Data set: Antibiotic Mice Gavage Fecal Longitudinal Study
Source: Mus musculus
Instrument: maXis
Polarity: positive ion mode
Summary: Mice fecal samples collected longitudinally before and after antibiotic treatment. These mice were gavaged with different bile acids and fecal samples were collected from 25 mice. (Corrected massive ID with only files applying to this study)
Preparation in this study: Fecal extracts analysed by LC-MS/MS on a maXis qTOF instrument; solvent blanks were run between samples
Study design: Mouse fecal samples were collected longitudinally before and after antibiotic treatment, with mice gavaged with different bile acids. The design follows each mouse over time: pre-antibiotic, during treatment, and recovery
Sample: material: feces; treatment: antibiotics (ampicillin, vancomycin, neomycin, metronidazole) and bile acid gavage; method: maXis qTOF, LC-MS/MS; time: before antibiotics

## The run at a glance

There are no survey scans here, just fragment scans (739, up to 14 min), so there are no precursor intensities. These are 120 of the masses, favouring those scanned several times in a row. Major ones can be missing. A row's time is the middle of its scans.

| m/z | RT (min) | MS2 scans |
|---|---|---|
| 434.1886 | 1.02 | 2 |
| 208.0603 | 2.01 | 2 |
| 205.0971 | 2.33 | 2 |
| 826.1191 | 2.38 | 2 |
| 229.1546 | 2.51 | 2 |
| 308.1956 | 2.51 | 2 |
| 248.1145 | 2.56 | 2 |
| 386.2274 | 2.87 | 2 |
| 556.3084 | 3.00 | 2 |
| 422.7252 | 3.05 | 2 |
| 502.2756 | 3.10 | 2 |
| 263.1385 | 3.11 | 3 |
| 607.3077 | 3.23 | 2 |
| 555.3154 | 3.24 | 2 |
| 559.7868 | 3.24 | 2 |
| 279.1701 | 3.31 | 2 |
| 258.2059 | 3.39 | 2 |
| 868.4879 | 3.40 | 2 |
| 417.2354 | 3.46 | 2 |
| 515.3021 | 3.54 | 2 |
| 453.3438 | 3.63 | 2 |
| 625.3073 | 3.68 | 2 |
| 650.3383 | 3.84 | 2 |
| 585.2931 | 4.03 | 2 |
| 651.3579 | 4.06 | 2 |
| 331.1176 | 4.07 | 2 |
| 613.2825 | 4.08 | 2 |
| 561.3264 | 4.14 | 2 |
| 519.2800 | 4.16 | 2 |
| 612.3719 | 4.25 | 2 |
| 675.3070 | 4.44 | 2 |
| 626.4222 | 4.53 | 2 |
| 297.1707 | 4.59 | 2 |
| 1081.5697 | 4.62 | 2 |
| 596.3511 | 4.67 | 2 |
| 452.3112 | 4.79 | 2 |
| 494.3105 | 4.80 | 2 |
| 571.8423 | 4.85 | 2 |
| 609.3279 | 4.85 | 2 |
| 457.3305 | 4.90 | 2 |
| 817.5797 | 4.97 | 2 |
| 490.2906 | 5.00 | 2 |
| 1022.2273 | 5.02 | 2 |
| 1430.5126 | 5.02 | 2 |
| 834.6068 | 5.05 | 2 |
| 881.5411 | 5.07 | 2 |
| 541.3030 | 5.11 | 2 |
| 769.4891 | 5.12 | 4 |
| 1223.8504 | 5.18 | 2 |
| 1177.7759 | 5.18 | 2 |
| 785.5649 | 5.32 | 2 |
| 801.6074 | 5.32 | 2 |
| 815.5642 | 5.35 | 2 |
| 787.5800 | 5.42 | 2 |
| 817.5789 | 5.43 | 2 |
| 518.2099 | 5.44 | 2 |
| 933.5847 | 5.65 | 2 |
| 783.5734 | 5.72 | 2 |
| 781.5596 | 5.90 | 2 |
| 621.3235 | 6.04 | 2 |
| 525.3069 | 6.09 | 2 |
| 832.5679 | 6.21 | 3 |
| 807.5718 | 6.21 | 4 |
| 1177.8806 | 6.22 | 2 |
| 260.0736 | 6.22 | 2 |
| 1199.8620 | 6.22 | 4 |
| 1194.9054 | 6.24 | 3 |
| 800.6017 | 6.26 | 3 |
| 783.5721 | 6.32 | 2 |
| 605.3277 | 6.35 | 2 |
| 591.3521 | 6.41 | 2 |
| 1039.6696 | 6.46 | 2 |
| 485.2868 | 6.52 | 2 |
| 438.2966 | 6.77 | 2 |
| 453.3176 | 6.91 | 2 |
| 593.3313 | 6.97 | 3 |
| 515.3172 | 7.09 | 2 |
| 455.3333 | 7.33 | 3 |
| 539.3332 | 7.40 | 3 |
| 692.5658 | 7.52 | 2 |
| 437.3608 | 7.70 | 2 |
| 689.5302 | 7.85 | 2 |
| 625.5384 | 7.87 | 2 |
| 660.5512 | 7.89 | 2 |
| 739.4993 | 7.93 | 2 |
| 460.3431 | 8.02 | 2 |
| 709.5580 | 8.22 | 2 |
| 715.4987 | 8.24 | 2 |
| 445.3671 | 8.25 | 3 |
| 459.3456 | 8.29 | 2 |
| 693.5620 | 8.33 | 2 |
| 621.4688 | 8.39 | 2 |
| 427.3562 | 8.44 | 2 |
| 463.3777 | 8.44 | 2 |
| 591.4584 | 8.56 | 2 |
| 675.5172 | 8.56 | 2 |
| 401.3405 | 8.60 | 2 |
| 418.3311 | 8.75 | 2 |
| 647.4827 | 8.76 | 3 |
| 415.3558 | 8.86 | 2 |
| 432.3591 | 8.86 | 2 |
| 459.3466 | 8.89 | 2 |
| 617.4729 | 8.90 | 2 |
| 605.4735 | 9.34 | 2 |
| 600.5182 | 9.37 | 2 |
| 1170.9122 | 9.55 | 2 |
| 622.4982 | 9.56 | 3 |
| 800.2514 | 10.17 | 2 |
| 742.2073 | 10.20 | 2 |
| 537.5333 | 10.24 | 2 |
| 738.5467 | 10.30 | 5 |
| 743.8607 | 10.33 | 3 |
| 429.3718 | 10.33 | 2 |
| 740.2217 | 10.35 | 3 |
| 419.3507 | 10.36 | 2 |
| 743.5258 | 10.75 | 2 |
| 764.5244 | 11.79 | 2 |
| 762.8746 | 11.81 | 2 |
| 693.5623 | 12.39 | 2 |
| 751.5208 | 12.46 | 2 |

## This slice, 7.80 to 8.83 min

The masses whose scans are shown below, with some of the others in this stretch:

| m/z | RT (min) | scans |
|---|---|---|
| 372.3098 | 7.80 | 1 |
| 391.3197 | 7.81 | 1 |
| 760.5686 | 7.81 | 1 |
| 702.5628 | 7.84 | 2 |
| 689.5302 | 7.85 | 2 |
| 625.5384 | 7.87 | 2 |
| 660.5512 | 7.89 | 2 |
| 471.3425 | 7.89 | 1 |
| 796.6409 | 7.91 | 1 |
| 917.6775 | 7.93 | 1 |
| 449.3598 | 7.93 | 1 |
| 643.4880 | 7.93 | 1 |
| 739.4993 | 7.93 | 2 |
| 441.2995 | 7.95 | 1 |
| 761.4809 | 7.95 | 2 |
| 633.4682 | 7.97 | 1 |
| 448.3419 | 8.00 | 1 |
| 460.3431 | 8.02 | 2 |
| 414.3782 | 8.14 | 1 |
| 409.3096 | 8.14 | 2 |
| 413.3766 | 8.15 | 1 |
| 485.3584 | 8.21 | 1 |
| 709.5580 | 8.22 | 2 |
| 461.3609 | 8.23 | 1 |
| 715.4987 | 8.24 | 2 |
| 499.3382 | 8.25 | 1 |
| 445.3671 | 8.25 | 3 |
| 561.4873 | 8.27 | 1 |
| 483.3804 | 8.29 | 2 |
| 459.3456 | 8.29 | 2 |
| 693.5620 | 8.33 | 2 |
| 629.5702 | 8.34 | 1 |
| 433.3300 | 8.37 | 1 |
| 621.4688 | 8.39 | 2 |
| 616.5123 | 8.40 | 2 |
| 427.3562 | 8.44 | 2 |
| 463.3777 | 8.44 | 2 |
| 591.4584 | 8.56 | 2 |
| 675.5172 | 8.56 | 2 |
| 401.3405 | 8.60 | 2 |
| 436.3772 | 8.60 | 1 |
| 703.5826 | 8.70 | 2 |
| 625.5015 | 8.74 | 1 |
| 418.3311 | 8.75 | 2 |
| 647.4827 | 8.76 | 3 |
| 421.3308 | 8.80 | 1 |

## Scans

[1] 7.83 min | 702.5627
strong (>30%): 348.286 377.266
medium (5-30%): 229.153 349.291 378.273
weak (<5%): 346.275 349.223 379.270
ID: Ion formula probably C43H76NO6+. A better scan would help confirm this. Confidence 0.71.

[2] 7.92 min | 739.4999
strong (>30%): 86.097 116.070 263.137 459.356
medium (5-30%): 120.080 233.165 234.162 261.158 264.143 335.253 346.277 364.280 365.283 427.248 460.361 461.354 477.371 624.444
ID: C42H67N4O7+; most likely C42H66N4O7 as [M+H]+. No structure assigned. Confidence 0.92. Class: Carboxylic acids and derivatives. A better scan would help confirm this.
Assigned peaks:
  86.097 C5H12N+
  116.070 C5H10NO2+
  120.080 C8H10N+
  233.165 C14H21N2O+
  335.253 C16H35N2O5+
  364.280 C17H38N3O5+
  365.283 C26H37O+
  427.248 C26H35O5+
  461.354 C31H45N2O+

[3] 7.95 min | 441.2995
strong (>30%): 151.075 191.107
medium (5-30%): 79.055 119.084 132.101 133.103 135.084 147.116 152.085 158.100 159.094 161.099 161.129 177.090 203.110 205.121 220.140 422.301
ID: Ion formula C28H41O4+; adduct and structure open. Confidence 0.97.
Assigned peaks:
  79.055 C6H7+
  147.116 C11H15+
  151.075 C9H11O2+
  191.107 C12H15O2+
Candidates for C28H40O4 [M+H]+, with the chance of each:
  13'-carboxy-gamma-tocotrienol, CC(=CCCC(C)=CCCC1(C)CCc2cc(O)c(C)c(C)c2O1)CCC=C(C)C(=O)O: 0.07
  CC(=CCCC(C)=CCCC1(C)CCc2c(C)c(O)cc(C)c2O1)CCC=C(C)C(=O)O: 0.05
  other: 0.88

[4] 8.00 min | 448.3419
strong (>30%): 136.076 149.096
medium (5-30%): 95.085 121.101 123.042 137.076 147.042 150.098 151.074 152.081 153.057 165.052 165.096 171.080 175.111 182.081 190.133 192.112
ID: Ion formula C27H46NO4+; adduct and structure open. Confidence 0.97.
Assigned peaks:
  95.085 C7H11+
  121.101 C9H13+
  136.076 C8H10NO+
  149.096 C10H13O+
  153.057 C11H7N+•
  171.080 C12H11O+
  175.111 C12H15O+
  182.081 C9H12NO3+

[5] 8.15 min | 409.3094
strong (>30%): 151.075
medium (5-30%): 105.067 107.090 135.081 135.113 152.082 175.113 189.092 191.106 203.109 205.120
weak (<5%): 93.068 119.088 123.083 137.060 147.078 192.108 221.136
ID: Ion formula probably C28H41O2+. Confidence 0.56.
Assigned peaks:
  135.081 C9H11O+
  137.060 C8H9O2+
  151.075 C9H11O2+
  175.113 C12H15O+
  191.106 C12H15O2+

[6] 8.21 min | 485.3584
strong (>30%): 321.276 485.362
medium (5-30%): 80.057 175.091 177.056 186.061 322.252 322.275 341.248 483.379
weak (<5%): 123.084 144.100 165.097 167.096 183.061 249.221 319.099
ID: Candidate ion formulas, none certain: C26H49N2O6+ 0.10.

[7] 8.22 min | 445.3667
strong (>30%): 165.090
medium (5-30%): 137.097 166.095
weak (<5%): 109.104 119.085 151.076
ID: Ion formula probably C29H49O3+. A better scan would help confirm this. Confidence 0.89.
Assigned peaks:
  137.097 C9H13O+
  165.090 C10H13O2+

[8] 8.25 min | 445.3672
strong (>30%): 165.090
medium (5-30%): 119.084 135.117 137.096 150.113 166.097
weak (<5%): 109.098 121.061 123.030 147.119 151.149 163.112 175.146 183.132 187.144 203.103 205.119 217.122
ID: Ion formula probably C29H49O3+. A better scan would help confirm this. Confidence 0.89.
Assigned peaks:
  135.117 C10H15+
  137.096 C9H13O+
  165.090 C10H13O2+

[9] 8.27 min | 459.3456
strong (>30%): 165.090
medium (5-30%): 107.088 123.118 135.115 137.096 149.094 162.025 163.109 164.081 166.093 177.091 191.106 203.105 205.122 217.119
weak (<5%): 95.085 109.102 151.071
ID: Ion formula C29H47O4+; adduct and structure open. Confidence 0.98. Class: Prenol lipids.
Assigned peaks:
  95.085 C7H11+
  109.102 C8H13+
  137.096 C9H13O+
  165.090 C10H13O2+
  177.091 C11H13O2+
  191.106 C12H15O2+
  205.122 C13H17O2+

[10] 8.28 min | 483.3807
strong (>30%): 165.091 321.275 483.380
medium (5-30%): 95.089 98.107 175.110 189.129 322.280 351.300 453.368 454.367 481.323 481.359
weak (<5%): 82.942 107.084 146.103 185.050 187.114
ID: By mass alone: 165.091 C10H13O2+.

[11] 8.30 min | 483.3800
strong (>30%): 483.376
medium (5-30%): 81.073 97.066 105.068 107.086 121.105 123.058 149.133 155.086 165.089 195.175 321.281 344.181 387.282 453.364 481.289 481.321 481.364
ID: By mass alone: 155.086 C12H11+, 107.086 C8H11+.

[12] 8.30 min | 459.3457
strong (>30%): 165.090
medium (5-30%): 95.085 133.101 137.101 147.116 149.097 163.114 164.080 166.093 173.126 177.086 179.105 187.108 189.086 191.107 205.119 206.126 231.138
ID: C29H47O4+; most likely C29H46O4 as [M+H]+. No structure assigned. Confidence 0.79. Class: Prenol lipids.
Assigned peaks:
  95.085 C7H11+
  133.101 C10H13+
  147.116 C11H15+
  165.090 C10H13O2+
  191.107 C12H15O2+
  231.138 C15H19O2+

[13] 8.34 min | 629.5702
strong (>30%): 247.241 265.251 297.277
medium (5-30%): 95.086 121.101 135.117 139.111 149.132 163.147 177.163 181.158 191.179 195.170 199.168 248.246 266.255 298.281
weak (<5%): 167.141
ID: Ion formula C38H77O6+; adduct and structure open. Confidence 0.99. Class: Fatty Acyls.
Assigned peaks:
  95.086 C7H11+
  121.101 C9H13+
  135.117 C10H15+
  139.111 C9H15O+
  149.132 C11H17+
  163.147 C12H19+
  177.163 C13H21+
  181.158 C12H21O+
  191.179 C14H23+
  199.168 C12H23O2+
  247.241 C18H31+
  265.251 C18H33O+
  297.277 C19H37O2+

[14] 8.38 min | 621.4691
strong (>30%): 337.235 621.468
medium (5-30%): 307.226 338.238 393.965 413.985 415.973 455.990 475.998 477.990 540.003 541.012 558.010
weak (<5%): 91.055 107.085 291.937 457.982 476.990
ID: Ion formula probably C35H66NaO7+.
Assigned peaks:
  91.055 C7H7+
  107.085 C8H11+
  337.235 C18H34NaO4+
  621.468 C35H66NaO7+ precursor

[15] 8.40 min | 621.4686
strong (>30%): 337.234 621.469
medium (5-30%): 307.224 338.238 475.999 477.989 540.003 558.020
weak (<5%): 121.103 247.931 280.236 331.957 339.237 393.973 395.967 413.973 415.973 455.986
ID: Ion formula probably C35H66NaO7+.
Assigned peaks:
  307.224 C17H32NaO3+
  337.234 C18H34NaO4+
  621.469 C35H66NaO7+ precursor

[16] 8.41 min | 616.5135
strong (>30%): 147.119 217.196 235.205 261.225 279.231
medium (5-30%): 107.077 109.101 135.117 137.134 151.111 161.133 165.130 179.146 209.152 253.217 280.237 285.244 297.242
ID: Ion formula probably C35H70NO7+. A better scan would help confirm this. Confidence 0.82.
Assigned peaks:
  109.101 C8H13+
  135.117 C10H15+
  151.111 C10H15O+
  161.133 C12H17+
  235.205 C16H27O+
  253.217 C16H29O2+
  279.231 C18H31O2+
  285.244 C20H31N+•
  297.242 C18H33O3+

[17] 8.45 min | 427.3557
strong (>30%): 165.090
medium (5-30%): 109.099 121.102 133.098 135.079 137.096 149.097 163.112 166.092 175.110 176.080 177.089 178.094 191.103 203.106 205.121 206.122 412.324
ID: Ion formula probably C29H47O2+. This ion alone may not settle the call. Confidence 0.88.
Assigned peaks:
  121.102 C9H13+
  137.096 C9H13O+
  149.097 C10H13O+
  163.112 C11H15O+
  165.090 C10H13O2+
  203.106 C13H15O2+

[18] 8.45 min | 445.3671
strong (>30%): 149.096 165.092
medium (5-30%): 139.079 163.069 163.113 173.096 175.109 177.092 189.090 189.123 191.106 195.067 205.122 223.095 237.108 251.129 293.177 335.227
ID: Ion formula probably C29H49O3+. Confidence 0.89. Class: Prenol lipids.
Assigned peaks:
  149.096 C10H13O+
  165.092 C10H13O2+
  173.096 C12H13O+
  189.090 C12H13O2+
  191.106 C12H15O2+
  205.122 C13H17O2+

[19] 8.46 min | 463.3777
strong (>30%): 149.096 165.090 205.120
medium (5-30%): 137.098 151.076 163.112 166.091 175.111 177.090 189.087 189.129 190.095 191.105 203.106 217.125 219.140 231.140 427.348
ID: C29H51O4+; most likely C29H50O4 as [M+H]+. No structure assigned. Confidence 0.95. Class: Prenol lipids.
Assigned peaks:
  149.096 C10H13O+
  151.076 C9H11O2+
  163.112 C11H15O+
  165.090 C10H13O2+
  175.111 C12H15O+
  177.090 C11H13O2+
  203.106 C13H15O2+
Candidates for C29H50O4 [M+H]+, with the chance of each:
  Cc1c(C)c2c(c(C)c1O)CCC(C)(CCCC(C)CCCC(C)(O)CCCC(C)(C)O)O2: 0.22
  Cc1c(C)c2c(c(C)c1O)CCC(C)(CCCC(C)CC(O)CC(C)CCCC(C)(C)O)O2: 0.05
  CC1=C(C)C(=O)C(CCC(C)(O)CCCC(C)CCCC(C)CCCC(C)CO)=C(C)C1=O: 0.04
  other: 0.69

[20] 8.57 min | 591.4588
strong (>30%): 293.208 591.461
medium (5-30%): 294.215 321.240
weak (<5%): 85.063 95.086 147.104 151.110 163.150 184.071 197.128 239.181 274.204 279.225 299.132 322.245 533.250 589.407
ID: Ion formula probably C34H64NaO6+. A better scan would help confirm this. Confidence 0.73.
Assigned peaks:
  95.086 C7H11+
  151.110 C8H16NaO+
  293.208 C16H30NaO3+
  321.240 C18H34NaO3+
  591.461 C34H64NaO6+ precursor

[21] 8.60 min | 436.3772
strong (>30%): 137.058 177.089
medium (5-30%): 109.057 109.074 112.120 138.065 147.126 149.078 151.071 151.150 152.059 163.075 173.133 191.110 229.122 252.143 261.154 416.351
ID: Ion formula probably C27H50NO3+. Some main peaks are unassigned, so the spectrum may be mixed.

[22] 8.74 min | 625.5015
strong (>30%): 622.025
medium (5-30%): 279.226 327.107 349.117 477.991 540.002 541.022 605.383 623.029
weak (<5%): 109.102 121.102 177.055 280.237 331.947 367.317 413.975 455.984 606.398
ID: Ion formula probably C37H69O7+. This ion alone may not settle the call. Some main peaks are unassigned, so the spectrum may be mixed.

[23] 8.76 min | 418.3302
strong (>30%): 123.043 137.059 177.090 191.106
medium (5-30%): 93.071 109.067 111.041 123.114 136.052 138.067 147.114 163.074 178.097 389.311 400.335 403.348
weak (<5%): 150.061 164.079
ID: Ion formula C26H44NO3+; adduct and structure open. Confidence 0.97. Class: Phenols.
Assigned peaks:
  123.043 C7H7O2+
  137.059 C8H9O2+
  138.067 C8H10O2+•
  163.074 C10H11O2+
  177.090 C11H13O2+
  191.106 C12H15O2+

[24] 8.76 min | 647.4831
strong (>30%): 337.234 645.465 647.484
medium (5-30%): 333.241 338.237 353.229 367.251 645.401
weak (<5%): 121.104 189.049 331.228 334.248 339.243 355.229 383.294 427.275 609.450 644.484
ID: C37H68NaO7+; most likely C37H68O7 as [M+Na]+. No structure assigned. This ion alone may not settle the call. Confidence 0.70.
Assigned peaks:
  337.234 C18H34NaO4+
  353.229 C18H34NaO5+
  647.484 C37H68NaO7+ precursor

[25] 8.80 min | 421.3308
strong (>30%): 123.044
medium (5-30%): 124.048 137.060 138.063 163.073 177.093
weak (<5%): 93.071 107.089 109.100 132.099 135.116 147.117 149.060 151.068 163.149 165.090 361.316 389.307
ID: C26H45O4+; most likely C26H44O4 as [M+H]+. No structure assigned. Confidence 0.81.
Assigned peaks:
  123.044 C7H7O2+
  137.060 C8H9O2+
  165.090 C10H13O2+

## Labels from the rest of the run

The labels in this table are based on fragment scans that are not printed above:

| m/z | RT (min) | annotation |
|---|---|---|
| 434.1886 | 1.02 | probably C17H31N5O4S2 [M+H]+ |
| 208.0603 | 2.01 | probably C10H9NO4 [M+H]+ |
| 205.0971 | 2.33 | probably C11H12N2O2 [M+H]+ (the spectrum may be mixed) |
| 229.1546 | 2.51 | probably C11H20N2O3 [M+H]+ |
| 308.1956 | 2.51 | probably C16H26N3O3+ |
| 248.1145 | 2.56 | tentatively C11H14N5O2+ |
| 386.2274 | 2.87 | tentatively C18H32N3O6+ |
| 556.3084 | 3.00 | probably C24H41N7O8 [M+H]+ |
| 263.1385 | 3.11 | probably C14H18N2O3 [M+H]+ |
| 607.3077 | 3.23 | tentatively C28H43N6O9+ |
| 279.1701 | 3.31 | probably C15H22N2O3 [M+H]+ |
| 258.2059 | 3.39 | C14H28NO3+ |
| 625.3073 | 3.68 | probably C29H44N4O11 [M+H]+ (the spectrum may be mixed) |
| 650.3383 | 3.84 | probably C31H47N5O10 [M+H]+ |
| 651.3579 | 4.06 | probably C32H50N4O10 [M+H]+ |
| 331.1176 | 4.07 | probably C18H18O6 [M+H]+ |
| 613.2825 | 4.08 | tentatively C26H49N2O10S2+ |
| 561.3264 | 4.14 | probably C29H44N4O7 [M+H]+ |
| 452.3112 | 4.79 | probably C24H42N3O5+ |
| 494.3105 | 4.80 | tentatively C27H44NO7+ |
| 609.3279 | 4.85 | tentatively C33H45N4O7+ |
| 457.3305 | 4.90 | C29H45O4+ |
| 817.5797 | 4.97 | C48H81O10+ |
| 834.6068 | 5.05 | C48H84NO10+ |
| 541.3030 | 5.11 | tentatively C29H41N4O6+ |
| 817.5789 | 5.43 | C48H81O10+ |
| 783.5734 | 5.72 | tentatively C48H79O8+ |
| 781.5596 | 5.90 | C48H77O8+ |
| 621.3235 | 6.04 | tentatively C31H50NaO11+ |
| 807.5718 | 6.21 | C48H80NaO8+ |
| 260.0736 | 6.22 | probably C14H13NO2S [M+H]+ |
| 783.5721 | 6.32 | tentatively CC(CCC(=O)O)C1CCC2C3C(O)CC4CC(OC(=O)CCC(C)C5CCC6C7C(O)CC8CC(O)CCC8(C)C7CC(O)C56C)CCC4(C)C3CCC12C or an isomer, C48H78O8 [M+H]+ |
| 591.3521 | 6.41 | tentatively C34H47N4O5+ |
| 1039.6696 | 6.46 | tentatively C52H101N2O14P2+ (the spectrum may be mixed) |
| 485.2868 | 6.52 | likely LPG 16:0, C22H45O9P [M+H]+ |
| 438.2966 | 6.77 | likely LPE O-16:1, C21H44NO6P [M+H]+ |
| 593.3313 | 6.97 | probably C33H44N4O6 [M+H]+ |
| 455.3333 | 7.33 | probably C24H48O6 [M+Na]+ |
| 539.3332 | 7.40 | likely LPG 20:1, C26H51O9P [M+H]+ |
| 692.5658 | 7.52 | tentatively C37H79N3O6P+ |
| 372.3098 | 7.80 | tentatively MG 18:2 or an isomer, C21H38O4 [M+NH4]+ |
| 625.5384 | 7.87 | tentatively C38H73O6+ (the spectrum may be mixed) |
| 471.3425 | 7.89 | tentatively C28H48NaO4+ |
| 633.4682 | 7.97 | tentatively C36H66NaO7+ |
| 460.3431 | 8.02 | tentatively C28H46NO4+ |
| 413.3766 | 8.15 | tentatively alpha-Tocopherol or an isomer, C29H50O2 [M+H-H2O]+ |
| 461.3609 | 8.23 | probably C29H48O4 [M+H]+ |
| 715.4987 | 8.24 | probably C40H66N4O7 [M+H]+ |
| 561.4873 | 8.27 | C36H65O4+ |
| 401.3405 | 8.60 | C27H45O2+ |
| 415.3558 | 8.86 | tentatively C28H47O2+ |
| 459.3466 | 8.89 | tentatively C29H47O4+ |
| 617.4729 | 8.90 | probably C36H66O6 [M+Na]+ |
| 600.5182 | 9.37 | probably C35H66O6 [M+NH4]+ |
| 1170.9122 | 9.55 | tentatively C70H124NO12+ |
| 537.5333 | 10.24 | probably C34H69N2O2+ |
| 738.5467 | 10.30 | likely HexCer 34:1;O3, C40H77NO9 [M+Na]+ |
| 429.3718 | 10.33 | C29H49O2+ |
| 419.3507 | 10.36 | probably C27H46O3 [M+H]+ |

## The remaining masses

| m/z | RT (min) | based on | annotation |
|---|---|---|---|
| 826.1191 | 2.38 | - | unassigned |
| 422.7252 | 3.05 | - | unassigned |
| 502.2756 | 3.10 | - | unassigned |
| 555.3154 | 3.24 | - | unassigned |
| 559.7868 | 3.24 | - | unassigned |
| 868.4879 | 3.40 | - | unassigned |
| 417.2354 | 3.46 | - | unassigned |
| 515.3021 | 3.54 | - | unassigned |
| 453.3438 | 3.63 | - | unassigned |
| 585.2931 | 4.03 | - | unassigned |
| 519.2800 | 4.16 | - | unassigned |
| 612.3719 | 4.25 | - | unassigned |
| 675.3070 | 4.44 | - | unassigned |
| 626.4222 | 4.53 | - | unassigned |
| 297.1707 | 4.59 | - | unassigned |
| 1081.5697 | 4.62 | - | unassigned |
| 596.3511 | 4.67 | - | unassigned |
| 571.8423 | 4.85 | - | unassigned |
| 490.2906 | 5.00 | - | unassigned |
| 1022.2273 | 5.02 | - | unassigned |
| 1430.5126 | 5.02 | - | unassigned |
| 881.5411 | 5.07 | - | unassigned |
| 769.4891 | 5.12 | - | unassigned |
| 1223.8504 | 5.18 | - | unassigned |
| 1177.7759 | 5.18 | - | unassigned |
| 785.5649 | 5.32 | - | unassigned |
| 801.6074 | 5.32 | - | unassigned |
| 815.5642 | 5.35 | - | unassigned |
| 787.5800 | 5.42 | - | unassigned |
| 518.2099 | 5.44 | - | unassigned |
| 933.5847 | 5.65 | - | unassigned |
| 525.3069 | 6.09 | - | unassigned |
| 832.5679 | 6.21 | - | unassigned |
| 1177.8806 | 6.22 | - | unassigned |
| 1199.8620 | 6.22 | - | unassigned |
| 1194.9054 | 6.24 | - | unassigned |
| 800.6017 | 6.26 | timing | probably [M+NH4]+ of the molecule that gives 783.5721 (C48H78O8) |
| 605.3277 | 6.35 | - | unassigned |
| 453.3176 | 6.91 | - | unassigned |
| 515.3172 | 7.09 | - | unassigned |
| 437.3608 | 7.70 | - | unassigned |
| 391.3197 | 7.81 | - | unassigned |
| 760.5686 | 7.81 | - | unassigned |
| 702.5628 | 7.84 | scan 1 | tentatively C43H76NO6+ |
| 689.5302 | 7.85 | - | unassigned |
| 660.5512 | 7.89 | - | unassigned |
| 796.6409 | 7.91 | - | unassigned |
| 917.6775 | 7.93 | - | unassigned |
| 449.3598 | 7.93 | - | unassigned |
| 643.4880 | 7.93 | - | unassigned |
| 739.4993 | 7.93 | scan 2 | probably C42H66N4O7 [M+H]+ |
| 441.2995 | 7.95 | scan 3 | C28H41O4+ |
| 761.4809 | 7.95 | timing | probably [M+Na]+ of the molecule that gives 739.4993 (C42H66N4O7) |
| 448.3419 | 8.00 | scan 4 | C27H46NO4+ |
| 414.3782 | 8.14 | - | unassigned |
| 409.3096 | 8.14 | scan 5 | tentatively C28H41O2+ |
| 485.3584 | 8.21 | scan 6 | unassigned |
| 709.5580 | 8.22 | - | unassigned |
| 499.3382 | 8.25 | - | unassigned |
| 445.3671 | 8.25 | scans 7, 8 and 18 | tentatively C29H49O3+ |
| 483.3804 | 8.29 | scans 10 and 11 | unassigned |
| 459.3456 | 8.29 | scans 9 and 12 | probably C29H46O4 [M+H]+ |
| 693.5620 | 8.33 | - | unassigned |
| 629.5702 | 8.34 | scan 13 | C38H77O6+ |
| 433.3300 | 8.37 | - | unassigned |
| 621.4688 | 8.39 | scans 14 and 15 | tentatively C35H66NaO7+ |
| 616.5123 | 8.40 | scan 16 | tentatively C35H70NO7+ |
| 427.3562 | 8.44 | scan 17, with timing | probably [M+H-2H2O]+ of the molecule that gives 463.3777 (C29H50O4) |
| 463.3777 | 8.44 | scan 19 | probably C29H50O4 [M+H]+ |
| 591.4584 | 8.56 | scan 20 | tentatively C34H64NaO6+ |
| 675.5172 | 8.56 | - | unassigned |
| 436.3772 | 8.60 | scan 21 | tentatively C27H50NO3+ (the spectrum may be mixed) |
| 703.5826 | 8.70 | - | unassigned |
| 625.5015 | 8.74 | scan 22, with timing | probably [M+H]+ of the molecule that gives 647.4827 (C37H68O7) |
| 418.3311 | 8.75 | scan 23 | C26H44NO3+ |
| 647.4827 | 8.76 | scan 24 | probably C37H68O7 [M+Na]+ |
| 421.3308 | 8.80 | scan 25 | probably C26H44O4 [M+H]+ |
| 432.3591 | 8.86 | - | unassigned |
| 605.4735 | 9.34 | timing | probably [M+Na]+ of the molecule that gives 600.5182 (C35H66O6) |
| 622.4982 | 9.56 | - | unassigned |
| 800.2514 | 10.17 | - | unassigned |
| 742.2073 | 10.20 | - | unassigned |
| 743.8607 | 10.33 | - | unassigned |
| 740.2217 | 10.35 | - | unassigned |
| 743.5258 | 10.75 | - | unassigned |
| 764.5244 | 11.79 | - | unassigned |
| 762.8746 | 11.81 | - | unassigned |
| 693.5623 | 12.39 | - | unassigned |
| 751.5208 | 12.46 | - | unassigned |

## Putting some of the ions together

- At 6.32 min, 2 masses probably come from one molecule, tentatively CC(CCC(=O)O)C1CCC2C3C(O)CC4CC(OC(=O)CCC(C)C5CCC6C7C(O)CC8CC(O)CCC8(C)C7CC(O)C56C)CCC4(C)C3CCC12C or an isomer (C48H78O8): 783.5721 [M+H]+ and 800.6017 [M+NH4]+.
- At 7.93 min, 2 masses probably come from one molecule, C42H66N4O7: 739.4993 [M+H]+ and 761.4809 [M+Na]+.
- At 8.44 min, 2 masses probably come from one molecule, C29H50O4: 463.3777 [M+H]+ and 427.3562 [M+H-2H2O]+.
- At 8.76 min, 2 masses probably come from one molecule, C37H68O7: 647.4827 [M+Na]+ and 625.5015 [M+H]+.
- At 9.37 min, 2 masses probably come from one molecule, C35H66O6: 600.5182 [M+NH4]+ and 605.4735 [M+Na]+.